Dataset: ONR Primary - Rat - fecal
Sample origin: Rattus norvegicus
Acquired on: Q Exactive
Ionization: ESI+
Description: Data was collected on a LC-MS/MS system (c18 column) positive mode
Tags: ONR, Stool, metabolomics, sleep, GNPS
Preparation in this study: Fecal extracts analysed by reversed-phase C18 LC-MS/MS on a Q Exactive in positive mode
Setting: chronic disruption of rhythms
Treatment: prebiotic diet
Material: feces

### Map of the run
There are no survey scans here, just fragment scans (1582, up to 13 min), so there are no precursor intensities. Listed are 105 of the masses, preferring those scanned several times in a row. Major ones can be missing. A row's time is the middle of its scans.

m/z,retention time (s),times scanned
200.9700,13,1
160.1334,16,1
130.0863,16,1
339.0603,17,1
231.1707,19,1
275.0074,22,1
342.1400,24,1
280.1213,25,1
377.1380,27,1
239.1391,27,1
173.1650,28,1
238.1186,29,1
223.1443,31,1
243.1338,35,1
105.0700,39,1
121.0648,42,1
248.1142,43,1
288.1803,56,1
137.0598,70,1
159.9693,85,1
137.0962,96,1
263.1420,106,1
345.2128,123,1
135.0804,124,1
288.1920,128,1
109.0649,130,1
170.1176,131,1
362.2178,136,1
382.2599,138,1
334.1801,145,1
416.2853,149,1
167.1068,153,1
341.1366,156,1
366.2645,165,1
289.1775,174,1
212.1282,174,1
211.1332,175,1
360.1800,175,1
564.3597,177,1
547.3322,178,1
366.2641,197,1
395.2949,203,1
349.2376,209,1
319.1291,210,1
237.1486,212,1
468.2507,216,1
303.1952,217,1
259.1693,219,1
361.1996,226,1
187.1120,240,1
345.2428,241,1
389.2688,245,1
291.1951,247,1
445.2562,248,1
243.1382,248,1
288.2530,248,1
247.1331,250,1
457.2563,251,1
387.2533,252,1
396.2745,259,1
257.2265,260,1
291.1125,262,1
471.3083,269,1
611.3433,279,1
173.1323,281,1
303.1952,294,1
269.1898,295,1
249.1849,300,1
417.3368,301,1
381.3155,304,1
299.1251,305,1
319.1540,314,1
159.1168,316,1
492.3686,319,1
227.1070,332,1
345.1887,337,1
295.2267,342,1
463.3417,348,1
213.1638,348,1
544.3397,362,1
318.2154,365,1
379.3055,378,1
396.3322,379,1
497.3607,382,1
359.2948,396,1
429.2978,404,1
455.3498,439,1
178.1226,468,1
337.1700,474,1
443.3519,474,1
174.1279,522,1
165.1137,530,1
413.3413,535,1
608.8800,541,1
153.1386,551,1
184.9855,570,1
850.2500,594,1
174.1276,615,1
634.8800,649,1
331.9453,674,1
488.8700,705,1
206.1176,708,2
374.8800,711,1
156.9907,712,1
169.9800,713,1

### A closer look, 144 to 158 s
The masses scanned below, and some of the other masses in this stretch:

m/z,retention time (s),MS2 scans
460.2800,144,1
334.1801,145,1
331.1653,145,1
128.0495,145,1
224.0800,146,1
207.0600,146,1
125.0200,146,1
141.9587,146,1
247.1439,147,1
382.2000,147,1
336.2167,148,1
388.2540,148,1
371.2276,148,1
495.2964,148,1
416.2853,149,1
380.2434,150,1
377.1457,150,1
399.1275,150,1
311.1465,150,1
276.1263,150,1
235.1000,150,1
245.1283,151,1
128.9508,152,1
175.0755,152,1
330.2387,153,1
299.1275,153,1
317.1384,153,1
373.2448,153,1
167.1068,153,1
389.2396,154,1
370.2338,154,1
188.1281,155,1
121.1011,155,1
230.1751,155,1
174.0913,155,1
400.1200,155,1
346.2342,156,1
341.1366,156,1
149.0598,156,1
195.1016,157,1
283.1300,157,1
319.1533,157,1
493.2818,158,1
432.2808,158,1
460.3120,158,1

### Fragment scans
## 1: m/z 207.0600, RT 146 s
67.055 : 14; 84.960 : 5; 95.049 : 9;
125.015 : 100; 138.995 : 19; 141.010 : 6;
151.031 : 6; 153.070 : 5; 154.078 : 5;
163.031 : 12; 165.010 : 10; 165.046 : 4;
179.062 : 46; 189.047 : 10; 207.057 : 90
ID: The ion is C12H12ClO+. (p = 0.92). Likely class: Benzene and substituted derivatives.
Assigned peaks: 67.055 C5H7+ loss of C7H5ClO; 95.049 C6H7O+ loss of C6H5Cl; 125.015 C7H6Cl+ loss of C5H6O; 138.995 C7H4ClO+ loss of C5H8; 141.010 C7H6ClO+ loss of C5H6; 151.031 C9H8Cl+ loss of C3H4O; 153.070 C12H9+; 163.031 C10H8Cl+ loss of C2H4O; 165.010 C9H6ClO+ loss of C3H6; 165.046 C10H10Cl+ loss of C2H2O; 179.062 C11H12Cl+ loss of CO; 189.047 C12H10Cl+ loss of H2O; 207.057 precursor

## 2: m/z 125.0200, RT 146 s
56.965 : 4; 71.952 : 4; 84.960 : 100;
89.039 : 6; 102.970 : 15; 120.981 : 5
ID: Reads as inorganic or metal-containing ion. (p = 0.80)

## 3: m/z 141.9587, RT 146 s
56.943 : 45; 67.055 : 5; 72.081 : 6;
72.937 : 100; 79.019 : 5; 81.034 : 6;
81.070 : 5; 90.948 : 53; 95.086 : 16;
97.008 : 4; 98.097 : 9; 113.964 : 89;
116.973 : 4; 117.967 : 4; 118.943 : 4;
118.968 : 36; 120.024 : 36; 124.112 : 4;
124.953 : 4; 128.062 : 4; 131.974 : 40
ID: Reads as inorganic or metal-containing ion. (p = 0.80)

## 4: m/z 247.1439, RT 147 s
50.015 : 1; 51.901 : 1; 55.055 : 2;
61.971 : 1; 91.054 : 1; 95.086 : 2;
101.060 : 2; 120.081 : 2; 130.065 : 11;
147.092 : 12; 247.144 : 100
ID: The ion is C14H19N2O2+. (p = 0.99).
Assigned peaks: 55.055 C4H7+ loss of C10H12N2O2; 91.054 C7H7+ loss of C7H12N2O2; 95.086 C7H11+ loss of C7H8N2O2; 101.060 C5H9O2+ loss of C9H10N2; 120.081 C8H10N+ loss of C6H9NO2; 130.065 C9H8N+ loss of C5H11NO2; 147.092 C9H11N2+ loss of C5H8O2; 247.144 precursor

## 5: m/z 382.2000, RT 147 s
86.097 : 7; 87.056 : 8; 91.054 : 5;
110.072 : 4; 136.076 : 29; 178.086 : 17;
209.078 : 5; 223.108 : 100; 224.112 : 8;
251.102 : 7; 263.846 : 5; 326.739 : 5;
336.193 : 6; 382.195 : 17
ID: Low-mass fragments fit 136.076 C8H10NO+, 91.054 C7H7+, 87.056 C3H7N2O+, 86.097 C5H12N+. Often a marker: 136.076 (tyrosine immonium); isomers are possible.

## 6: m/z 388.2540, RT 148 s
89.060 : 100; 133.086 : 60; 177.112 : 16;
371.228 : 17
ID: C16H34O9, seen as [M+NH4]+; assigned to Octaethylene glycol, OCCOCCOCCOCCOCCOCCOCCOCCO. (p = 0.90). Likely class: Organooxygen compounds.
Possible structures for C16H34O9 [M+NH4]+ (probability): 0.90 Octaethylene glycol, OCCOCCOCCOCCOCCOCCOCCOCCO; 0.10 none of these
Assigned peaks: 89.060 C4H9O2+ from *CCOCCO; 133.086 C6H13O3+ from *CCOCCOCCO; 177.112 C8H17O4+ from *CCOCCOCCOCCO; 371.228 C16H35O9+ loss of NH3

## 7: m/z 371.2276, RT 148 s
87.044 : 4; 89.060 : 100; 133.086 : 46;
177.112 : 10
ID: Appears at about the same time as scan 6, and together they fit one molecule, C16H34O9, as [M+NH4]+ there and [M+H]+ here. That would make the ion C16H35O9+.
Assigned peaks: 87.044 C4H7O2+; 89.060 C4H9O2+; 133.086 C6H13O3+; 177.112 C8H17O4+ loss of C8H18O5

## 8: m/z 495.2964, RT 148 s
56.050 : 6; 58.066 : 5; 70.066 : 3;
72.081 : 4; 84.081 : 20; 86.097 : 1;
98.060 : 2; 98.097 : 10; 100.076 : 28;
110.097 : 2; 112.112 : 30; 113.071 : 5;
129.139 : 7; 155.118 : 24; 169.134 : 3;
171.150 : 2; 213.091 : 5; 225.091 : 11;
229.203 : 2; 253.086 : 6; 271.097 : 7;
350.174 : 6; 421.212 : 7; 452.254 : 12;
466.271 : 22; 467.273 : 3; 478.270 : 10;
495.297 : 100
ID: Likely formula C28H38N4O4 ([M+H]+, ion C28H39N4O4+). (p = 0.96). Likely class: Macrolactams.
Possible structures for C28H38N4O4 [M+H]+ (probability): 0.17 O=C1CC2NCCCNCCCCN(CCCN1)C(=O)CCc1ccc(O)c(c1)Oc1ccc2cc1 (in silico); 0.03 O=C1CC2NCCCNCCCCN(CCCN1)C(=O)C(Cc1ccc(O)cc1)c1cc2ccc1O (in silico); 0.80 none of these
Assigned peaks: 56.050 C3H6N+; 58.066 C3H8N+; 70.066 C4H8N+; 72.081 C4H10N+; 84.081 C5H10N+; 86.097 C5H12N+; 98.060 C5H8NO+; 98.097 C6H12N+; 100.076 C5H10NO+; 110.097 C7H12N+; 112.112 C7H14N+; 113.071 C5H9N2O+; 129.139 C7H17N2+; 155.118 C8H15N2O+; 169.134 C9H17N2O+; 171.150 C9H19N2O+; 213.091 C14H13O2+; 225.091 C15H13O2+; 229.203 C11H25N4O+; 253.086 C16H13O3+; 271.097 C16H15O4+; 350.174 C20H22N4O2+•; 421.212 C25H29N2O4+ loss of C3H10N2; 452.254 C26H34N3O4+ loss of C2H5N; 466.271 C27H36N3O4+ loss of CH3N; 478.270 C28H36N3O4+ loss of NH3; 495.297 precursor

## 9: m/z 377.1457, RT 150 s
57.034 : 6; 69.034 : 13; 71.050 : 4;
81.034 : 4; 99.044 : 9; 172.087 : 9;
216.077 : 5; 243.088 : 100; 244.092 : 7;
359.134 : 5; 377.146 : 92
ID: [M+H]+, C17H20N4O6, c12nc3cc(C)c(C)cc3n(CC(O)C(O)C(O)CO)c-1nc(=O)[nH]c2=O, Riboflavin [level 2]. Class: Organoheterocyclic compounds > Pteridines and derivatives.
Assigned peaks: 57.034 C3H5O+; 69.034 C4H5O+; 71.050 C4H7O+; 81.034 C5H5O+; 99.044 C5H7O2+; 172.087 C10H10N3+; 216.077 C11H10N3O2+ loss of C6H11NO4; 243.088 C12H11N4O2+ from *n1c2nc(=O)[nH]c(=O)c-2nc2cc(C)c(C)cc21; 377.146 precursor

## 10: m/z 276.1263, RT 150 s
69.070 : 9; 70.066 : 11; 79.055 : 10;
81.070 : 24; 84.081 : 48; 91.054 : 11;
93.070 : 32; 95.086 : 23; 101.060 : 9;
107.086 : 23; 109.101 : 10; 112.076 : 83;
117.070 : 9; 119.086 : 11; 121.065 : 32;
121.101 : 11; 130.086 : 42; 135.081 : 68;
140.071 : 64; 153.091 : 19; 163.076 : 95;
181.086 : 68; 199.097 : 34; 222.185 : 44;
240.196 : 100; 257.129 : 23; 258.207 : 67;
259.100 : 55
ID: The ion is C12H22NO4S+. (p = 0.91).
Assigned peaks: 69.070 C5H9+; 79.055 C6H7+ loss of C6H15NO4S; 81.070 C6H9+ loss of C6H13NO4S; 91.054 C7H7+; 93.070 C7H9+ loss of C5H13NO4S; 95.086 C7H11+ loss of C5H11NO4S; 101.060 C5H9O2+ loss of C7H13NO2S; 107.086 C8H11+ loss of C4H11NO4S; 109.101 C8H13+ loss of C4H9NO4S; 117.070 C9H9+; 119.086 C9H11+; 121.065 C8H9O+; 121.101 C9H13+ loss of C3H9NO4S; 135.081 C9H11O+; 153.091 C9H13O2+ loss of C3H9NO2S; 163.076 C10H11O2+; 181.086 C10H13O3+; 199.097 C10H15O4+ loss of C2H7NS; 259.100 C12H19O4S+ loss of NH3

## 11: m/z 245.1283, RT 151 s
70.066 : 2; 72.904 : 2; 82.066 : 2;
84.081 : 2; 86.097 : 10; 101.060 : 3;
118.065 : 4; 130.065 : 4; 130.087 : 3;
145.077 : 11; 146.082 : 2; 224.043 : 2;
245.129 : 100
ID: The ion is C14H17N2O2+. (p = 0.92).
Assigned peaks: 70.066 C4H8N+ loss of C10H9NO2; 82.066 C5H8N+ loss of C9H9NO2; 84.081 C5H10N+ loss of C9H7NO2; 86.097 C5H12N+ loss of C9H5NO2; 101.060 C5H9O2+ loss of C9H8N2; 118.065 C8H8N+ loss of C6H9NO2; 130.065 C9H8N+ loss of C5H9NO2; 130.087 C6H12NO2+ loss of C8H5N; 145.077 C9H9N2+ loss of C5H8O2; 245.129 precursor

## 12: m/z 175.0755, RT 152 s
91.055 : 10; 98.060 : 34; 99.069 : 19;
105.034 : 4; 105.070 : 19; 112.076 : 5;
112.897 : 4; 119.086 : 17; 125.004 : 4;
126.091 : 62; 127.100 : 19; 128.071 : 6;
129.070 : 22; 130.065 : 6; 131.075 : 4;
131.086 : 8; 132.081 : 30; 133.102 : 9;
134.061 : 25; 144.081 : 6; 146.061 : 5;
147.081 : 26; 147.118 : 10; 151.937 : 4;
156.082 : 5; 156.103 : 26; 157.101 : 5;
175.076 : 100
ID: Likely formula C11H10O2 ([M+H]+, ion C11H11O2+).

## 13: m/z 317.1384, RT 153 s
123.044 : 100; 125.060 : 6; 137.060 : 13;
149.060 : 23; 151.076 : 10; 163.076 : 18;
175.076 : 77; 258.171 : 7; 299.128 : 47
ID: The ion is C18H21O5+. (p = 1.00).
Assigned peaks: 123.044 C7H7O2+ loss of C11H14O3; 125.060 C7H9O2+ loss of C11H12O3; 137.060 C8H9O2+ loss of C10H12O3; 149.060 C9H9O2+ loss of C9H12O3; 151.076 C9H11O2+ loss of C9H10O3; 163.076 C10H11O2+ loss of C8H10O3; 175.076 C11H11O2+ loss of C7H10O3; 299.128 C18H19O4+ loss of H2O

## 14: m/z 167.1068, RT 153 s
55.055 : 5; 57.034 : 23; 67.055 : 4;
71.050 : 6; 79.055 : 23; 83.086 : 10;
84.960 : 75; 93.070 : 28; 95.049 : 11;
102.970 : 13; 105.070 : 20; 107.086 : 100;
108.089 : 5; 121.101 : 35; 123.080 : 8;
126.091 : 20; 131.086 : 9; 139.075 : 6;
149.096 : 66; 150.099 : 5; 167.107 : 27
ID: The ion is C10H15O2+. (p = 1.00).
Assigned peaks: 55.055 C4H7+ loss of C6H8O2; 57.034 C3H5O+ loss of C7H10O; 67.055 C5H7+ loss of C5H8O2; 71.050 C4H7O+ loss of C6H8O; 79.055 C6H7+ loss of C4H8O2; 83.086 C6H11+ loss of C4H4O2; 93.070 C7H9+ loss of C3H6O2; 95.049 C6H7O+ loss of C4H8O; 105.070 C8H9+ loss of C2H6O2; 107.086 C8H11+ loss of C2H4O2; 121.101 C9H13+ loss of CH2O2; 123.080 C8H11O+ loss of C2H4O; 131.086 C10H11+ loss of 2 H2O; 139.075 C8H11O2+ loss of C2H4; 149.096 C10H13O+ loss of H2O; 167.107 precursor

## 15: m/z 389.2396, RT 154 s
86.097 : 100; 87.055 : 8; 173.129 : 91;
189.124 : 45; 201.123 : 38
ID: Likely formula C17H32N4O6 ([M+H]+, ion C17H33N4O6+). (p = 0.98). Likely class: Polypeptides.
Possible structures for C17H32N4O6 [M+H]+ (probability): 0.12 CC(C)CC(NC(=O)C(N)CO)C(=O)NC(CC(C)C)C(=O)NCC(=O)O (in silico); 0.03 CCC(C)C(NC(=O)C(N)CO)C(=O)NC(CC(C)C)C(=O)NCC(=O)O (in silico); 0.85 none of these
Assigned peaks: 86.097 C5H12N+; 87.055 C3H7N2O+; 173.129 C8H17N2O2+; 189.124 C8H17N2O3+; 201.123 C9H17N2O3+ loss of C8H16N2O3

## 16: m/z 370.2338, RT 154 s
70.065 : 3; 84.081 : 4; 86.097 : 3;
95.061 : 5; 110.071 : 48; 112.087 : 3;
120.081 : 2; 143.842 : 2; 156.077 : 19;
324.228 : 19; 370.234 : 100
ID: Tentative composition C18H32N3O5+. (p = 0.84). Likely class: Carboxylic acids and derivatives.
Assigned peaks: 70.065 C4H8N+; 84.081 C5H10N+; 86.097 C5H12N+; 95.061 C5H7N2+; 110.071 C5H8N3+; 112.087 C5H10N3+; 120.081 C8H10N+; 156.077 C6H10N3O2+; 324.228 C17H30N3O3+ loss of CH2O2; 370.234 precursor

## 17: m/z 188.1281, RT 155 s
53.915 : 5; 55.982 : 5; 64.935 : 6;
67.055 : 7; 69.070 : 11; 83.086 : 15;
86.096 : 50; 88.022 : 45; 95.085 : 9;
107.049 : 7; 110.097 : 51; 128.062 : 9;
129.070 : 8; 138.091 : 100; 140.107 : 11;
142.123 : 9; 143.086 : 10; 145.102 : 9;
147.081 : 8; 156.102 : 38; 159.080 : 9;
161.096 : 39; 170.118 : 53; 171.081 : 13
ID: Likely formula C9H17NO3 ([M+H]+, ion C9H18NO3+). (p = 0.78).
Assigned peaks: 67.055 C5H7+ loss of C4H11NO3; 69.070 C5H9+ loss of C4H9NO3; 83.086 C6H11+ loss of C3H7NO3; 86.096 C5H12N+ loss of C4H6O3; 95.085 C7H11+ loss of C2H7NO3; 107.049 C7H7O+; 110.097 C7H12N+ loss of C2H6O3; 138.091 C8H12NO+; 140.107 C8H14NO+ loss of CH4O2; 142.123 C8H16NO+ loss of CH2O2; 156.102 C8H14NO2+ loss of CH4O; 170.118 C9H16NO2+ loss of H2O

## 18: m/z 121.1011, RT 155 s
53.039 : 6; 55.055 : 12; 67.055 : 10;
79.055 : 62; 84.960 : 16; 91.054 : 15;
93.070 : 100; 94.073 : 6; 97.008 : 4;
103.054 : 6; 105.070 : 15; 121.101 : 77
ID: The ion is C9H13+. (p = 1.00).
Assigned peaks: 53.039 C4H5+ loss of C5H8; 55.055 C4H7+ loss of C5H6; 67.055 C5H7+ loss of C4H6; 79.055 C6H7+ loss of C3H6; 91.054 C7H7+ loss of C2H6; 93.070 C7H9+ loss of C2H4; 105.070 C8H9+ loss of CH4; 121.101 precursor

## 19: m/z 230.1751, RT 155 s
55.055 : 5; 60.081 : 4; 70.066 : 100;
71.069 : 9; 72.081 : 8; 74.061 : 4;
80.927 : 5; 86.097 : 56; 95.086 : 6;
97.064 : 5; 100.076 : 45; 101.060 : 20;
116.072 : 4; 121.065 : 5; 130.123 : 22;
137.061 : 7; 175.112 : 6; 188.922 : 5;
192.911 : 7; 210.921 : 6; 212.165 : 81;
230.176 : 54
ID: The ion is C12H24NO3+. (p = 1.00).
Assigned peaks: 55.055 C4H7+ loss of C8H17NO3; 60.081 C3H10N+ loss of C9H14O3; 70.066 C4H8N+ loss of C8H16O3; 72.081 C4H10N+ loss of C8H14O3; 86.097 C5H12N+ loss of C7H12O3; 95.086 C7H11+ loss of C5H13NO3; 97.064 C6H9O+ loss of C6H15NO2; 100.076 C5H10NO+ loss of C7H14O2; 101.060 C5H9O2+ loss of C7H15NO; 116.072 C5H10NO2+ loss of C7H14O; 121.065 C8H9O+; 130.123 C7H16NO+ loss of C5H8O2; 212.165 C12H22NO2+ loss of H2O; 230.176 precursor

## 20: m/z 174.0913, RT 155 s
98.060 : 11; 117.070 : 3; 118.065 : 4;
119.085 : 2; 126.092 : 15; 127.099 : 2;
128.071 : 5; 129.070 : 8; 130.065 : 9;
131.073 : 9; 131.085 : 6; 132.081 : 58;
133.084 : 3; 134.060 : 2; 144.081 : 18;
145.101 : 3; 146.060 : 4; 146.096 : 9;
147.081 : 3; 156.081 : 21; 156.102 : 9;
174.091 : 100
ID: Likely formula C11H11NO ([M+H]+, ion C11H12NO+). (p = 0.85).
Possible structures for C11H11NO [M+H]+ (probability): 0.48 Pyroquilon, O=C1CCc2cccc3c2N1CC3; 0.06 C=C=CC1=CN=CC2CCC(=O)C12; 0.05 3-(1H-indol-3-yl)prop-2-en-1-ol, OCC=Cc1c[nH]c2ccccc12; 0.41 none of these
Assigned peaks: 98.060 C5H8NO+ loss of C6H4; 117.070 C9H9+ loss of C2H3NO; 118.065 C8H8N+ loss of C3H4O; 119.085 C9H11+ loss of C2HNO; 129.070 C10H9+ loss of CH3NO; 130.065 C9H8N+ loss of C2H4O; 131.073 C9H9N+•; 131.085 C10H11+ loss of HNCO; 132.081 C9H10N+ loss of C2H2O; 134.060 C8H8NO+ loss of C3H4; 144.081 C10H10N+ loss of CH2O; 146.060 C9H8NO+ loss of C2H4; 146.096 C10H12N+ loss of CO; 147.081 C10H11O+ loss of HCN; 156.081 C11H10N+ loss of H2O; 174.091 precursor

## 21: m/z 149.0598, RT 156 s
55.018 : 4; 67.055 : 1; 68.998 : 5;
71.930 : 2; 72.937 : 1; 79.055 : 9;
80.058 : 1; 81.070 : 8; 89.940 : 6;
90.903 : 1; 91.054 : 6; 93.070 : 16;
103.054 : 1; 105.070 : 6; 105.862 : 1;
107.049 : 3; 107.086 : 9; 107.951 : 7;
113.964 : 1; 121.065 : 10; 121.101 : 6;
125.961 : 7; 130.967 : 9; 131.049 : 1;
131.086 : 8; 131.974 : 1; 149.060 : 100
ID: The ion is C9H9O2+. May be an in-source fragment. (p = 1.00).
Assigned peaks: 55.018 C3H3O+ loss of C6H6O; 67.055 C5H7+ loss of C4H2O2; 68.998 C3HO2+ loss of C6H8; 79.055 C6H7+ loss of C3H2O2; 91.054 C7H7+ loss of C2H2O2; 93.070 C7H9+ loss of C2O2; 103.054 C8H7+ loss of CH2O2; 105.070 C8H9+ loss of CO2; 107.049 C7H7O+ loss of C2H2O; 121.065 C8H9O+ loss of CO; 131.049 C9H7O+ loss of H2O; 149.060 precursor

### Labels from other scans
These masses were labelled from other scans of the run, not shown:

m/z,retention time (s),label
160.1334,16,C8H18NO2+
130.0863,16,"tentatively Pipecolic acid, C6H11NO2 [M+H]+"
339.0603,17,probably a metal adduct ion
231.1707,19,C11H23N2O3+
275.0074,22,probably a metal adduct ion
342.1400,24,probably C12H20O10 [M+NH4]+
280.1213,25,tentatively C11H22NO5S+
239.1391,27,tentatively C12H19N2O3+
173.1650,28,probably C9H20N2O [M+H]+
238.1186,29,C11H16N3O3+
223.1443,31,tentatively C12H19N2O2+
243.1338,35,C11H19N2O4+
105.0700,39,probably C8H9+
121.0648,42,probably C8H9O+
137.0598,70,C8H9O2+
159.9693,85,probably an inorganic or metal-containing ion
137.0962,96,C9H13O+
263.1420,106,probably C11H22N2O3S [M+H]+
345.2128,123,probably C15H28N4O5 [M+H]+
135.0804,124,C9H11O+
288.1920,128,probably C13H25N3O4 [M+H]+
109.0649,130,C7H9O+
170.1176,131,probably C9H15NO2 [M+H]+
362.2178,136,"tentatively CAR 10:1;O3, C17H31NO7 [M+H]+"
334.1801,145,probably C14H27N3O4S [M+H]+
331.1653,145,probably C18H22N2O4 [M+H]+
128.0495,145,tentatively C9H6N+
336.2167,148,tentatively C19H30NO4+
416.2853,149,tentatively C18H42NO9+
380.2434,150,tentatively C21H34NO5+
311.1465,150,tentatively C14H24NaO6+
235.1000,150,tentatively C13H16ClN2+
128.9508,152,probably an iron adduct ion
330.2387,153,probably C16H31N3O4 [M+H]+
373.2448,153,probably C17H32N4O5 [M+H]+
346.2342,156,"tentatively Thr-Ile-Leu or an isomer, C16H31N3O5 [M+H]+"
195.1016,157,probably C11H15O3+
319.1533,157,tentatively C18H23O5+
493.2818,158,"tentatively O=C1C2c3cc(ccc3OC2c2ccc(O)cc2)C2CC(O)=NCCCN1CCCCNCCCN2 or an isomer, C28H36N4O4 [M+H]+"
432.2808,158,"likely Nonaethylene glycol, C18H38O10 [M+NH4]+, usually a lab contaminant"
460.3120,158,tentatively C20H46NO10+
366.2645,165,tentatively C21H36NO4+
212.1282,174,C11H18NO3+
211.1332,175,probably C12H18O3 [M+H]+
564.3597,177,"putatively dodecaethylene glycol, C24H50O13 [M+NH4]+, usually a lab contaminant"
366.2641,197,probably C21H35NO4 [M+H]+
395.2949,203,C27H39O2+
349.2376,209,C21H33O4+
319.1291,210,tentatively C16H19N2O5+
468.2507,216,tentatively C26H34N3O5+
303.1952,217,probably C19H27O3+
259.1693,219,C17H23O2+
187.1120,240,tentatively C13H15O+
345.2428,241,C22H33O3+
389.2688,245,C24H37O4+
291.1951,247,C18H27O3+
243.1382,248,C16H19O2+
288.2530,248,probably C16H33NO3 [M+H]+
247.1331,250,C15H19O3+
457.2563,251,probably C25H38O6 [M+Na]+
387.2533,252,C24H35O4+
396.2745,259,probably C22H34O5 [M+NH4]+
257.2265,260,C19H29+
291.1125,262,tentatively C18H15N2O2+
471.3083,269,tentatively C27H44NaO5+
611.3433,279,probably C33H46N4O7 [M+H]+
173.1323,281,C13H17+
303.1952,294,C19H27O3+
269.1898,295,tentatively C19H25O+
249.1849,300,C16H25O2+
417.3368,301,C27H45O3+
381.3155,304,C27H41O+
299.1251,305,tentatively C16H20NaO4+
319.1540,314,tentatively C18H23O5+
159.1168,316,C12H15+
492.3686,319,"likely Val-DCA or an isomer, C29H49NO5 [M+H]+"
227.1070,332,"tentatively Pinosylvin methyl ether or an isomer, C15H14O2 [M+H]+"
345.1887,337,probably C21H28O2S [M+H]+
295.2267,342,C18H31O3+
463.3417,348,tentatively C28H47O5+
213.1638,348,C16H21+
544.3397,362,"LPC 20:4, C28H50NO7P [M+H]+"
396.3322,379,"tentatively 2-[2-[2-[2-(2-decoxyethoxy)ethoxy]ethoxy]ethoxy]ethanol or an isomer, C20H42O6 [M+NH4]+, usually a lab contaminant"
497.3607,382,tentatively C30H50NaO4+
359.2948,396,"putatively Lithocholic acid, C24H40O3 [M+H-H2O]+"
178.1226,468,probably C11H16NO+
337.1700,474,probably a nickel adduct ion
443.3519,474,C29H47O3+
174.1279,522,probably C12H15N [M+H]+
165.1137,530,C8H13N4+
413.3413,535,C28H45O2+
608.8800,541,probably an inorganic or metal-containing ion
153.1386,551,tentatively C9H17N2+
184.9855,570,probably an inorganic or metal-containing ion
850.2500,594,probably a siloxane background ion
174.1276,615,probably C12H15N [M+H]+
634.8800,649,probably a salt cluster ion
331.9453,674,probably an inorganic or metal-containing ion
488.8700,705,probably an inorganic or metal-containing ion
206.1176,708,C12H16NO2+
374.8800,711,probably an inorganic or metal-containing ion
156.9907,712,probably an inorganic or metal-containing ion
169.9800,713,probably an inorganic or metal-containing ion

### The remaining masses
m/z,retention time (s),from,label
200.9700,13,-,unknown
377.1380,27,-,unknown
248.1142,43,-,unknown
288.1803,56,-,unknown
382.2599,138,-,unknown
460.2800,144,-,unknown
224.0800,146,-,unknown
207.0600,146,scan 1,C12H12ClO+
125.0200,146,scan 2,probably an inorganic or metal-containing ion
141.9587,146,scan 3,probably an inorganic or metal-containing ion
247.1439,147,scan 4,C14H19N2O2+
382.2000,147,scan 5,unknown
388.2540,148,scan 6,"Octaethylene glycol, C16H34O9 [M+NH4]+, usually a lab contaminant"
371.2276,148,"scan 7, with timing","probably [M+H]+ of the molecule that gives 388.2540 (Octaethylene glycol), usually a lab contaminant"
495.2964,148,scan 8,probably C28H38N4O4 [M+H]+
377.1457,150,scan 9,"putatively Riboflavin, C17H20N4O6 [M+H]+"
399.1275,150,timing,probably [M+Na]+ of the molecule that gives 377.1457 (putatively Riboflavin)
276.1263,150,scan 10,C12H22NO4S+
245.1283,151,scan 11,C14H17N2O2+
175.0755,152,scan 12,probably C11H10O2 [M+H]+
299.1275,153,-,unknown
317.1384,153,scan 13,C18H21O5+
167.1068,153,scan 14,C10H15O2+
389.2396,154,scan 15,probably C17H32N4O6 [M+H]+
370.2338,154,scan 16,tentatively C18H32N3O5+
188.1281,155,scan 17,probably C9H17NO3 [M+H]+
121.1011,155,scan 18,C9H13+
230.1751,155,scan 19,C12H24NO3+
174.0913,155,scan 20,probably C11H11NO [M+H]+
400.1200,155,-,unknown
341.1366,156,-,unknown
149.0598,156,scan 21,C9H9O2+
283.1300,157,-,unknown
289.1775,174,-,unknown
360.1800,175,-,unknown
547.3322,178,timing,"probably [M+H]+ of the molecule that gives 564.3597 (putatively dodecaethylene glycol), usually a lab contaminant"
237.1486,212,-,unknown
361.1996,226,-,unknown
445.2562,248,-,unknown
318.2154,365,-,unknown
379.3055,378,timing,"probably [M+H]+ of the molecule that gives 396.3322 (C20H42O6), usually a lab contaminant"
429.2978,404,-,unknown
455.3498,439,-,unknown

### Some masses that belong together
- At 148 s, 2 masses probably come from one molecule, Octaethylene glycol (C16H34O9), usually a lab contaminant: 388.2540 [M+NH4]+ and 371.2276 [M+H]+.
- At 150 s, 2 masses probably come from one molecule, putatively Riboflavin (C17H20N4O6): 377.1457 [M+H]+ and 399.1275 [M+Na]+.
- At 177 s, 2 masses probably come from one molecule, putatively dodecaethylene glycol (C24H50O13), usually a lab contaminant: 564.3597 [M+NH4]+ and 547.3322 [M+H]+.
- At 379 s, 2 masses probably come from one molecule, tentatively 2-[2-[2-[2-(2-decoxyethoxy)ethoxy]ethoxy]ethoxy]ethanol or an isomer (C20H42O6), usually a lab contaminant: 396.3322 [M+NH4]+ and 379.3055 [M+H]+.